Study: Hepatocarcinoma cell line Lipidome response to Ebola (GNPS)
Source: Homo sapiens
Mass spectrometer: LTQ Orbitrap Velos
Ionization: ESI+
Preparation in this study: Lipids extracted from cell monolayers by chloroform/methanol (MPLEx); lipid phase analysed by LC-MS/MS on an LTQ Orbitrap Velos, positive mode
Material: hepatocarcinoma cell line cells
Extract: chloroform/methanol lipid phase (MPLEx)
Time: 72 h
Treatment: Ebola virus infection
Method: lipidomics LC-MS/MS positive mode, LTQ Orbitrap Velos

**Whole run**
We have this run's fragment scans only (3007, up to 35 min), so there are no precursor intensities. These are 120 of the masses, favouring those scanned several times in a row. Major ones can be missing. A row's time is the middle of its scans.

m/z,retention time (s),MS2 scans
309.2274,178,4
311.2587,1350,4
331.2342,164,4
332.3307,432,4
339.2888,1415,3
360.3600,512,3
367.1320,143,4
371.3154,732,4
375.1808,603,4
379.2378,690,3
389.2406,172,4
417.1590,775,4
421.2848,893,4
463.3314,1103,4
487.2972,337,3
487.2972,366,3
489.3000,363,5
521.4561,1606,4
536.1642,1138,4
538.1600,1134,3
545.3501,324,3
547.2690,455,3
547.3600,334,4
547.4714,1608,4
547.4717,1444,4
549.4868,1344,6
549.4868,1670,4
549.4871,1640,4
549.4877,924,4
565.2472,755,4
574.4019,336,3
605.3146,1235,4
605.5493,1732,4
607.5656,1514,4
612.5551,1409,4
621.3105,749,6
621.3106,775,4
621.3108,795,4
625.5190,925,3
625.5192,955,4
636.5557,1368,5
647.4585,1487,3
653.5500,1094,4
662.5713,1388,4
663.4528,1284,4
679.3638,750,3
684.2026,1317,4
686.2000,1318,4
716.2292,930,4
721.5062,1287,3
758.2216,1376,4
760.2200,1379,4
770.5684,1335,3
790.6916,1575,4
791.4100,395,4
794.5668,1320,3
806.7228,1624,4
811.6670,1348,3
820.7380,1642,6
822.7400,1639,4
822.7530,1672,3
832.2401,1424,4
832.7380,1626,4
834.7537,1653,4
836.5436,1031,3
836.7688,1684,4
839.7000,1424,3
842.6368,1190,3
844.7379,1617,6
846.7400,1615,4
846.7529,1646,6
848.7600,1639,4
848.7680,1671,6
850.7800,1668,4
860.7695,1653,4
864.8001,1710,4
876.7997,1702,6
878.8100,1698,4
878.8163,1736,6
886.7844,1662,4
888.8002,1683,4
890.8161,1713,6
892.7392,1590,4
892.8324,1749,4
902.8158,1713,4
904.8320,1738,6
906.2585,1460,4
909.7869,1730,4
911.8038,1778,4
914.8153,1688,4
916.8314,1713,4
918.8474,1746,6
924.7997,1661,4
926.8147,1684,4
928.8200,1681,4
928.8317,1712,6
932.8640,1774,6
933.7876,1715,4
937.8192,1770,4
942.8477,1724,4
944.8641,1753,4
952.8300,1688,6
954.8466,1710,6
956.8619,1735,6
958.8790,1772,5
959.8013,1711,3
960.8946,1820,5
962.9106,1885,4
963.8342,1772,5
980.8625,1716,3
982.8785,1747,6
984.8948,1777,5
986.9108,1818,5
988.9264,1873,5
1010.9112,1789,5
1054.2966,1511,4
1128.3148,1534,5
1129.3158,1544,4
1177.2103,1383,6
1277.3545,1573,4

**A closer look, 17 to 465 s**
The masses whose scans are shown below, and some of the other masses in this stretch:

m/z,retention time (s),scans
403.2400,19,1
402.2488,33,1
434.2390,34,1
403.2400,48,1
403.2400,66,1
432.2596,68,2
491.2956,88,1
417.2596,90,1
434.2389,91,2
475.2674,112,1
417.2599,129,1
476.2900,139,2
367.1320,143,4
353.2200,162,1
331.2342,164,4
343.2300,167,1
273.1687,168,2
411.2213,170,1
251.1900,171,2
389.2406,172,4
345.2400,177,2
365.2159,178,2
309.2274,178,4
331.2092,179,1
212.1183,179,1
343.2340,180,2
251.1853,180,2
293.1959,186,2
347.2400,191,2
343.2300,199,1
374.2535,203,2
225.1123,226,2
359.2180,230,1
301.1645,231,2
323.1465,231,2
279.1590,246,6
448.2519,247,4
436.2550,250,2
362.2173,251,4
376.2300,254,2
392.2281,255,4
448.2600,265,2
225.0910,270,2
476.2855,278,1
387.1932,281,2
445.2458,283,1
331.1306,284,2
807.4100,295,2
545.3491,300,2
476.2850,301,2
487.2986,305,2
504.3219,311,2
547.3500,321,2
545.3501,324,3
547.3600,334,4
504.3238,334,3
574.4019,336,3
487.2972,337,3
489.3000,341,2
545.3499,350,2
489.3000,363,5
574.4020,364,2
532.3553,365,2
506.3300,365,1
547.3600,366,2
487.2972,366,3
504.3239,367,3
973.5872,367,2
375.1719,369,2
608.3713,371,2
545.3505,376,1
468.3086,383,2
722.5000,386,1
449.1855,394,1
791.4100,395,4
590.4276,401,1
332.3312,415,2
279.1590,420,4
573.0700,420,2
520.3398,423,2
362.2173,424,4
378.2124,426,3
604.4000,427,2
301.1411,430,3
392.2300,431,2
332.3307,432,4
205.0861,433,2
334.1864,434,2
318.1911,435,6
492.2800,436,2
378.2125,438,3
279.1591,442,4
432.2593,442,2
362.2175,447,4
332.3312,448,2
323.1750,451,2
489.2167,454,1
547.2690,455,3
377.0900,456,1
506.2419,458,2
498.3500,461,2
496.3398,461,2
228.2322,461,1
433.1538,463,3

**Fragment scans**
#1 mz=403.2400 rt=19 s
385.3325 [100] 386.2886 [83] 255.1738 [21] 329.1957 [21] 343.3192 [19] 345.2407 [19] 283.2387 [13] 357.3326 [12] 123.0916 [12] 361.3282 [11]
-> By mass alone: 123.0916 C7H11N2+. Formula: undetermined. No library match.

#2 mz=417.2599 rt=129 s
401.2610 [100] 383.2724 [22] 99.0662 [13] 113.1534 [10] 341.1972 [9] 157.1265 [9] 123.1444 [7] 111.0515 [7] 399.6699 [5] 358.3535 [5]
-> Precursor loses H2S to 383.2724. By mass alone: 99.0662 C3H7N4+. Formula: undetermined. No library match.

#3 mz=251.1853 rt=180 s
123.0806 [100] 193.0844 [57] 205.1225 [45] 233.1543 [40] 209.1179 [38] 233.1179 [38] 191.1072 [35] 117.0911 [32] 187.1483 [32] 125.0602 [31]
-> Best ion formula, uncertain: C12H27O5+. This spectrum alone may not be enough to confirm it.

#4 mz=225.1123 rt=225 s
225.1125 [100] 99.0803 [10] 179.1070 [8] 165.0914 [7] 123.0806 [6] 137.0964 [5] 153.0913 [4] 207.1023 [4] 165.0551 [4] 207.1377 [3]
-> Likely formula C12H16O4 ([M+H]+, ion C12H17O4+).

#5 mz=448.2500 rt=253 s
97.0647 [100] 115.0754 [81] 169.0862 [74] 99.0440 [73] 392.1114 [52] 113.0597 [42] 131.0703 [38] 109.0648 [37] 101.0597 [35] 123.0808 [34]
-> By mass alone: 131.0703 C6H11O3+, 115.0754 C6H11O2+, 113.0597 C6H9O2+, 99.0440 C5H7O2+, 97.0647 C6H9O+. Formula candidates: C25H38NO4S+ 0.08. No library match.

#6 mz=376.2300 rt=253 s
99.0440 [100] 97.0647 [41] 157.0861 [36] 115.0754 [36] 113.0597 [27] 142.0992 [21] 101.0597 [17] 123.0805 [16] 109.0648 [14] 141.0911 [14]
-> By mass alone: 157.0861 C8H13O3+, 115.0754 C6H11O2+, 113.0597 C6H9O2+, 99.0440 C5H7O2+, 97.0647 C6H9O+. Formula candidates: C16H35NNaO7+ 0.77. Top candidate: [M+Na]+ of C16H35NO7. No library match.

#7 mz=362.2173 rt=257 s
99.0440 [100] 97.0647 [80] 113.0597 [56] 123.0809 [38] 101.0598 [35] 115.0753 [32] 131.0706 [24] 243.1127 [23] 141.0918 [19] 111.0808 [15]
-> Likely formula C17H28O7 ([M+NH4]+, ion C17H32NO7+).

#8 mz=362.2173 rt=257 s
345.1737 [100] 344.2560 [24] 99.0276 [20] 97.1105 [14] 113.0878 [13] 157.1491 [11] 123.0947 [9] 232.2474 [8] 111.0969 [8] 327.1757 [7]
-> Composition C17H32NO7+; not identified further. A better scan would help confirm this. Some main peaks are unassigned, so the spectrum may be mixed.

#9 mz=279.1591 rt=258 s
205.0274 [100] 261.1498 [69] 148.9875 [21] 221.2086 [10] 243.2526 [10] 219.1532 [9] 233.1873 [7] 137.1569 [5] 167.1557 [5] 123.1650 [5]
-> Precursor loses H2O to 261.1498. Best ion formula, uncertain: C16H23O4+. Some main peaks are unassigned, so the spectrum may be mixed.

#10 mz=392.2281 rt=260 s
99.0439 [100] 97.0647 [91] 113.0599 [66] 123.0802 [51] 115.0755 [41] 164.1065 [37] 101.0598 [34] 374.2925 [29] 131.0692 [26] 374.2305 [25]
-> Best ion formula, uncertain: C18H34NO8+.

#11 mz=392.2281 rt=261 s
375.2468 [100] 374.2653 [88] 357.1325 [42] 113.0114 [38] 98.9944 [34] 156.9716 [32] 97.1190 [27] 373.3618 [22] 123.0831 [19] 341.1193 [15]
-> Best ion formula, uncertain: C18H34NO8+. A better scan would help confirm this. Some main peaks are unassigned, so the spectrum may be mixed.

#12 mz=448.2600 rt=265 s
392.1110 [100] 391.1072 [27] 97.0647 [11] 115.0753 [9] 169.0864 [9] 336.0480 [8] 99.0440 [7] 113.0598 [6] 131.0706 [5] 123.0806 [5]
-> By mass alone: 169.0864 C9H13O3+, 115.0753 C6H11O2+, 113.0598 C6H9O2+, 99.0440 C5H7O2+, 97.0647 C6H9O+. Formula: undetermined. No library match.

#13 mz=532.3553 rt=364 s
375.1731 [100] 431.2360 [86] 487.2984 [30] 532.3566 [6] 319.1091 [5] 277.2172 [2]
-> Precursor loses C2H7N to 487.2984. Formula candidates: C31H51NO4P+ 0.75. Top candidate: [M+H]+ of C31H50NO4P. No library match.

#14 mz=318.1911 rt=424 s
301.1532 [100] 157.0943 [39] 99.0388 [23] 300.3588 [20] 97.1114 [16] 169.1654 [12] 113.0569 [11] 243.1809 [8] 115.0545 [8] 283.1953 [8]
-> Composition C15H28NO6+; not identified further. A better scan would help confirm this. Some main peaks are unassigned, so the spectrum may be mixed.

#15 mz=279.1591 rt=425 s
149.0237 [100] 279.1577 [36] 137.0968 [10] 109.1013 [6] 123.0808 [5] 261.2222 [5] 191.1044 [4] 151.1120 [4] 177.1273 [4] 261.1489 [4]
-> Likely formula C16H22O4 ([M+H]+, ion C16H23O4+). Class: Benzene and substituted derivatives.

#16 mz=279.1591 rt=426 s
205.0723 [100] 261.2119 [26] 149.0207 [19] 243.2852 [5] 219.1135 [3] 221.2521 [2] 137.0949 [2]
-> Composition C16H23O4+; not identified further. A better scan would help confirm this. Some main peaks are unassigned, so the spectrum may be mixed.

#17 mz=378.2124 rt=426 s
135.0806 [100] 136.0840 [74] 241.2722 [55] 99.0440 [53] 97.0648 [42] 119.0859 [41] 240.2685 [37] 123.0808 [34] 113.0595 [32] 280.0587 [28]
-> Best ion formula, uncertain: C17H32NO8+. A better scan would help confirm this.

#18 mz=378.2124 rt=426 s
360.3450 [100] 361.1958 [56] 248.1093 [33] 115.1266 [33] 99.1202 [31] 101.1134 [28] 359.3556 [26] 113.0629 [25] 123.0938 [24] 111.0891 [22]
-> Best ion formula, uncertain: C17H32NO8+. A better scan would help confirm this. Some main peaks are unassigned, so the spectrum may be mixed.

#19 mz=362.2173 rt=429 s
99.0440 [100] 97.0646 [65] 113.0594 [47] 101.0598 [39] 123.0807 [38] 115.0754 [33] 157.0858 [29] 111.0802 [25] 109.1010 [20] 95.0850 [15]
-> Likely formula C17H28O7 ([M+NH4]+, ion C17H32NO7+).

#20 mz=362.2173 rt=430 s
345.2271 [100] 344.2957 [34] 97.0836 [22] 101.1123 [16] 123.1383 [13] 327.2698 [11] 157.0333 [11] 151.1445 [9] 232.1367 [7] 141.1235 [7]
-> Composition C17H32NO7+; not identified further. A better scan would help confirm this. Some main peaks are unassigned, so the spectrum may be mixed.

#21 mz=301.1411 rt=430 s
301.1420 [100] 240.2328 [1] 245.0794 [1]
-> Precursor loses C4H8 to 245.0794. Composition C16H22NaO4+; not identified further. A better scan would help confirm this.

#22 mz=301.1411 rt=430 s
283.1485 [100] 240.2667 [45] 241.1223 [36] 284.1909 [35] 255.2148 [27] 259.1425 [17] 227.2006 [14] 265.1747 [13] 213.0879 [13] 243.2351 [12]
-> Best ion formula, uncertain: C16H22NaO4+. Some main peaks are unassigned, so the spectrum may be mixed.

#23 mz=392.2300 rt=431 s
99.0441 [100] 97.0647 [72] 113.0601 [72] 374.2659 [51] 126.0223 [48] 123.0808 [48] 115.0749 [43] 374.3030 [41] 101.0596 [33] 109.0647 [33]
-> By mass alone: 123.0808 C8H11O+, 113.0601 C6H9O2+, 101.0596 C5H9O2+, 99.0441 C5H7O2+, 97.0647 C6H9O+. Formula: undetermined. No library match.

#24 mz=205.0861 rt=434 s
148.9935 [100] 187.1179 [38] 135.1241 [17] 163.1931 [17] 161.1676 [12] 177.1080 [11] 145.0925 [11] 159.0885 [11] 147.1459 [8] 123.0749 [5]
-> Best ion formula, uncertain: C12H13O3+. A better scan would help confirm this. Some main peaks are unassigned, so the spectrum may be mixed.

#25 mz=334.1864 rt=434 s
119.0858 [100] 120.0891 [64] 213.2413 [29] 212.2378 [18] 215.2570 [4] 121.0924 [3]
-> By mass alone: 119.0858 C9H11+. Formula: undetermined. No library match.

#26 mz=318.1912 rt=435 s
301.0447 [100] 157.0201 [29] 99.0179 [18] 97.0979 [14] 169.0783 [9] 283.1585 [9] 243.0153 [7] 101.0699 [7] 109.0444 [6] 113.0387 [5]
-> Composition C15H28NO6+; not identified further. A better scan would help confirm this. Some main peaks are unassigned, so the spectrum may be mixed.

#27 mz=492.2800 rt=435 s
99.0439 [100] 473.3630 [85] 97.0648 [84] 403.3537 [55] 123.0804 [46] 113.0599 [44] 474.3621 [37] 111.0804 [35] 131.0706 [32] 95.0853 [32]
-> Best ion formula, uncertain: C23H42NO10+.

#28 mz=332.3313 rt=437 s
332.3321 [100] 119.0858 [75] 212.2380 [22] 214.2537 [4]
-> Likely dodecyl-[(4-ethylphenyl)methyl]-dimethylazanium, CCCCCCCCCCCC[N+](C)(C)Cc1ccc(CC)cc1 or a close isomer (C23H42N, [M]+). Class: Benzene and substituted derivatives.

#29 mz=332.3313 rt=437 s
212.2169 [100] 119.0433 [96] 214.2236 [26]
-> Best ion formula, uncertain: C23H42N+. A better scan would help confirm this. Some main peaks are unassigned, so the spectrum may be mixed.

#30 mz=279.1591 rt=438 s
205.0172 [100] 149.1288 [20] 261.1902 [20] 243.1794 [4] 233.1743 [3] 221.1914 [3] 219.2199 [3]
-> Composition C16H23O4+; not identified further. A better scan would help confirm this. Some main peaks are unassigned, so the spectrum may be mixed.

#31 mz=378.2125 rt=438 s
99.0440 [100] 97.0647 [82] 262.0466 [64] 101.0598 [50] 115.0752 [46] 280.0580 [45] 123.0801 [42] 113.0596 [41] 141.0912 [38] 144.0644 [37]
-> By mass alone: 115.0752 C6H11O2+, 113.0596 C6H9O2+, 101.0598 C5H9O2+, 99.0440 C5H7O2+, 97.0647 C6H9O+. Formula: undetermined. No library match.

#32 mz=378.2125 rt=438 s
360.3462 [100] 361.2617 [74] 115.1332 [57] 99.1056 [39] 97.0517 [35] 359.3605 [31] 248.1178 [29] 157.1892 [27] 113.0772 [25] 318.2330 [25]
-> Formula: undetermined. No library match.

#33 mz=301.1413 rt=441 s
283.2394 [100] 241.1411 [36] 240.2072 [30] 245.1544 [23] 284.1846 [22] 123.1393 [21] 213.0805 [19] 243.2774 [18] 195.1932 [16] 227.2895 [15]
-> Best ion formula, uncertain: C16H22NaO4+. A better scan would help confirm this. Some main peaks are unassigned, so the spectrum may be mixed.

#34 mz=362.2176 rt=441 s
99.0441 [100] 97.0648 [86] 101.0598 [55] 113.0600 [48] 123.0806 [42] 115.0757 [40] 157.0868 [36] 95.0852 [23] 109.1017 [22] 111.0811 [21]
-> Likely formula C17H28O7 ([M+NH4]+, ion C17H32NO7+).

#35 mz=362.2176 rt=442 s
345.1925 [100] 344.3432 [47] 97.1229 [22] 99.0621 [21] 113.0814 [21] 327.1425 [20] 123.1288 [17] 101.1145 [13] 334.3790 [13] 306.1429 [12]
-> Precursor loses NH3 to 345.1925. Composition C17H32NO7+; not identified further. A better scan would help confirm this.

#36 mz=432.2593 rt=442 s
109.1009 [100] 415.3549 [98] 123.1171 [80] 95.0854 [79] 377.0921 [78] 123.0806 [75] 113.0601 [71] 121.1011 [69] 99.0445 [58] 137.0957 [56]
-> Best ion formula, uncertain: C21H38NO8+.

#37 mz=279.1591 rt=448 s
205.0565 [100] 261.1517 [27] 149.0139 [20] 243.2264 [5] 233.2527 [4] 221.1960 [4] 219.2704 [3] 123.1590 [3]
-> Composition C16H23O4+; not identified further. A better scan would help confirm this. Some main peaks are unassigned, so the spectrum may be mixed.

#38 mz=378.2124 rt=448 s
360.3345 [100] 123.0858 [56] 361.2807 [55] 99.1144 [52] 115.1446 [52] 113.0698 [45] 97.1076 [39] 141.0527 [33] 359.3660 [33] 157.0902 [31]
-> Formula: undetermined. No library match.

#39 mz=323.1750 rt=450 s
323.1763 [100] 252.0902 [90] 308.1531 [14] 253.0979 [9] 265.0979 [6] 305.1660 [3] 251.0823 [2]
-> Tentatively 1-(methylamino)-4-(pentylamino)anthracene-9,10-dione, CCCCCNc1ccc(NC)c2c1C(=O)c1ccccc1C2=O or a related isomer (C20H22N2O2, [M+H]+). Class: Anthracenes.
Possible structures for C20H22N2O2 [M+H]+ (probability): 1-(methylamino)-4-(pentylamino)anthracene-9,10-dione, CCCCCNc1ccc(NC)c2c1C(=O)c1ccccc1C2=O: 13% | not listed: 87%

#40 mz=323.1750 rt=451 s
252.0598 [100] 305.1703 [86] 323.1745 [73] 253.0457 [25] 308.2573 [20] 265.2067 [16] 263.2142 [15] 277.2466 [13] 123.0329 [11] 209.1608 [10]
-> Composition C20H23N2O2+; not identified further. A better scan would help confirm this. Some main peaks are unassigned, so the spectrum may be mixed.

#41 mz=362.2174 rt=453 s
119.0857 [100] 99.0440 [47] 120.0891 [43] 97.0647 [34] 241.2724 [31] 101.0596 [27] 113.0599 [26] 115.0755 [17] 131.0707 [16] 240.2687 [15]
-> Likely formula C17H28O7 ([M+NH4]+, ion C17H32NO7+). A better scan would help confirm this.

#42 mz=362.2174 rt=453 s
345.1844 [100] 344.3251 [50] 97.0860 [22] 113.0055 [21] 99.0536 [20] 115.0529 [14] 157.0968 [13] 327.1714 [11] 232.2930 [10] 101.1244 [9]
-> Composition C17H32NO7+; not identified further. A better scan would help confirm this. Some main peaks are unassigned, so the spectrum may be mixed.

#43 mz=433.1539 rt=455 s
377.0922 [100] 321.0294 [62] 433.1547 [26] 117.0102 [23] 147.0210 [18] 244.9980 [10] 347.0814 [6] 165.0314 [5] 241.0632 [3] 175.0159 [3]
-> Precursor loses C4H8 to 377.0922. Best ion formula, uncertain: C19H31O7P2+.
Possible structures for C19H30O7P2 [M+H]+ (probability): CC(C)(C)c1ccc(OP2(=O)OCC3(COP(=O)(O)C3)CO2)c(C(C)(C)C)c1 (in silico): 16% | not listed: 84%

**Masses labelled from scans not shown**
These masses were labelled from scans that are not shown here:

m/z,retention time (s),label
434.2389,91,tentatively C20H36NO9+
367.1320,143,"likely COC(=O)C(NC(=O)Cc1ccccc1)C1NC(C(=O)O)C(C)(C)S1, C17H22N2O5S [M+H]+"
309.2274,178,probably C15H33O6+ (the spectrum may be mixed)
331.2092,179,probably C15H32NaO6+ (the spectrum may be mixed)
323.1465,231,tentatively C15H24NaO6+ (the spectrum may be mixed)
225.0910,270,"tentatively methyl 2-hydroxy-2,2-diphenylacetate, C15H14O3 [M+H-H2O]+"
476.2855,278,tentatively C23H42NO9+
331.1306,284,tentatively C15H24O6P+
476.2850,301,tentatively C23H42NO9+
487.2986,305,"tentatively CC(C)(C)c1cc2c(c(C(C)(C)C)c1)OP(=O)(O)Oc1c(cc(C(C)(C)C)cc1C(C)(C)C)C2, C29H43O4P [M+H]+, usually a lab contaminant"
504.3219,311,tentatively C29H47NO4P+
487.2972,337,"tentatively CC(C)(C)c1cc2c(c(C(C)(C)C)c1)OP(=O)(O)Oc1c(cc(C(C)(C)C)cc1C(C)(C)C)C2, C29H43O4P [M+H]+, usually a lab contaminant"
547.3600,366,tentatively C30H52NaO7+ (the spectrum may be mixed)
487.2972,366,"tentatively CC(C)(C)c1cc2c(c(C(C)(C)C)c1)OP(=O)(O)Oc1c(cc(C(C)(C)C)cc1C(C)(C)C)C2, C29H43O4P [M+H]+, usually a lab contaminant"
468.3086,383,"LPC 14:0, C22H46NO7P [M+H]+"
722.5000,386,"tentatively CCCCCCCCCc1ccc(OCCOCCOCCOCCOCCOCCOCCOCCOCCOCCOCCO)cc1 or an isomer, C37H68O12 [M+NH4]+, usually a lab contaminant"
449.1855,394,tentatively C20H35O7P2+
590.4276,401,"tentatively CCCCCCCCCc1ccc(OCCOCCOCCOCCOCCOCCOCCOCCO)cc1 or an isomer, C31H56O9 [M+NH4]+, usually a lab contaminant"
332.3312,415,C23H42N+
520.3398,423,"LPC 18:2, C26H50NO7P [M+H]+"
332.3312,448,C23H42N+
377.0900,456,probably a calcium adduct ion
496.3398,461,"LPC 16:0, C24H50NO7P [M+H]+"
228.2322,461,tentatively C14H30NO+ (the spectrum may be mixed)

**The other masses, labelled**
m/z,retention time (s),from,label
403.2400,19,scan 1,no label
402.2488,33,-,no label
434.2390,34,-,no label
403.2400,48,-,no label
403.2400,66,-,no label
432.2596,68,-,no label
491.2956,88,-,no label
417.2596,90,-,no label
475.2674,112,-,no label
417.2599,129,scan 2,no label
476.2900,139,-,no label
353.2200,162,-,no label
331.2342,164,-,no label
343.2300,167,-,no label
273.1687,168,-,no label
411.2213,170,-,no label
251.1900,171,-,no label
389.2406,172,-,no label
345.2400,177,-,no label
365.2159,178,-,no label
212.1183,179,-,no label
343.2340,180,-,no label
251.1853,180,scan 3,tentatively C12H27O5+
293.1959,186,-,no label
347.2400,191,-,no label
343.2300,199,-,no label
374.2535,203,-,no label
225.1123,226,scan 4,probably C12H16O4 [M+H]+
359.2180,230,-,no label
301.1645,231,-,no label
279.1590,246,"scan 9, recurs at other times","tentatively C16H23O4+ (the spectrum may be mixed) (perhaps background, or a peak's tail)"
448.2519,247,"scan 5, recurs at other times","no label (perhaps background, or a peak's tail)"
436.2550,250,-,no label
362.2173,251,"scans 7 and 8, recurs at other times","probably C17H28O7 [M+NH4]+ (perhaps background, or a peak's tail)"
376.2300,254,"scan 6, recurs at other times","no label (perhaps background, or a peak's tail)"
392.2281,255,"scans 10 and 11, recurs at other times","tentatively C18H34NO8+ (perhaps background, or a peak's tail)"
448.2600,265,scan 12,no label
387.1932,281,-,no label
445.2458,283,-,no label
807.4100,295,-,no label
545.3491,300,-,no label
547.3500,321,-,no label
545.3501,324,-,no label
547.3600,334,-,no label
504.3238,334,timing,"probably [M+NH4]+ of the molecule that gives 487.2972 (C29H43O4P), usually a lab contaminant"
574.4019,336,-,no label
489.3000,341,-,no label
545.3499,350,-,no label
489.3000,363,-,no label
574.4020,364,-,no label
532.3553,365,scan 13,no label
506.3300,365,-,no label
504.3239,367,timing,"probably [M+NH4]+ of the molecule that gives 487.2972 (C29H43O4P), usually a lab contaminant"
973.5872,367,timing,"probably [2M+H]+ of the molecule that gives 487.2972 (C29H43O4P), usually a lab contaminant"
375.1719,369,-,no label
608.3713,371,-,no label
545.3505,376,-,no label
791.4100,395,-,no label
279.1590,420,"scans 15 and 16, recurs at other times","probably C16H22O4 [M+H]+ (perhaps background, or a peak's tail)"
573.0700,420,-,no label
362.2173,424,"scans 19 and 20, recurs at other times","probably C17H28O7 [M+NH4]+ (perhaps background, or a peak's tail)"
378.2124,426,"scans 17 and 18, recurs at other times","tentatively C17H32NO8+ (perhaps background, or a peak's tail)"
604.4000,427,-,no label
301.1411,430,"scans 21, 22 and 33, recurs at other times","probably C16H22NaO4+ (perhaps background, or a peak's tail)"
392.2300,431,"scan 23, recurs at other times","no label (perhaps background, or a peak's tail)"
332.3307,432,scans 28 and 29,"likely dodecyl-[(4-ethylphenyl)methyl]-dimethylazanium or an isomer, C23H42N [M]+, usually a lab contaminant"
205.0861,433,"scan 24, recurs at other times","tentatively C12H13O3+ (the spectrum may be mixed) (perhaps background, or a peak's tail)"
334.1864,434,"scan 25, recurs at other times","no label (perhaps background, or a peak's tail)"
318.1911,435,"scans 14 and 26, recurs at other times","probably C15H28NO6+ (the spectrum may be mixed) (perhaps background, or a peak's tail)"
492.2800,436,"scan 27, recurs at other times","tentatively C23H42NO10+ (perhaps background, or a peak's tail)"
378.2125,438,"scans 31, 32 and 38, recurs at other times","no label (perhaps background, or a peak's tail)"
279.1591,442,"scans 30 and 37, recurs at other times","probably C16H23O4+ (the spectrum may be mixed) (perhaps background, or a peak's tail)"
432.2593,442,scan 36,tentatively C21H38NO8+
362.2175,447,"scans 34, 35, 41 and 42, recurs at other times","probably C17H28O7 [M+NH4]+ (perhaps background, or a peak's tail)"
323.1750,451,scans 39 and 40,"tentatively 1-(methylamino)-4-(pentylamino)anthracene-9,10-dione or an isomer, C20H22N2O2 [M+H]+"
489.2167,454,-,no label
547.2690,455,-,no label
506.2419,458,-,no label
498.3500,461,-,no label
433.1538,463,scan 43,tentatively C19H31O7P2+

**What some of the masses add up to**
- At 337 s, 2 masses probably come from one molecule, tentatively CC(C)(C)c1cc2c(c(C(C)(C)C)c1)OP(=O)(O)Oc1c(cc(C(C)(C)C)cc1C(C)(C)C)C2 (C29H43O4P), usually a lab contaminant: 487.2972 [M+H]+ and 504.3238 [M+NH4]+.
- At 366 s, 3 masses probably come from one molecule, tentatively CC(C)(C)c1cc2c(c(C(C)(C)C)c1)OP(=O)(O)Oc1c(cc(C(C)(C)C)cc1C(C)(C)C)C2 (C29H43O4P), usually a lab contaminant: 487.2972 [M+H]+, 504.3239 [M+NH4]+ and 973.5872 [2M+H]+.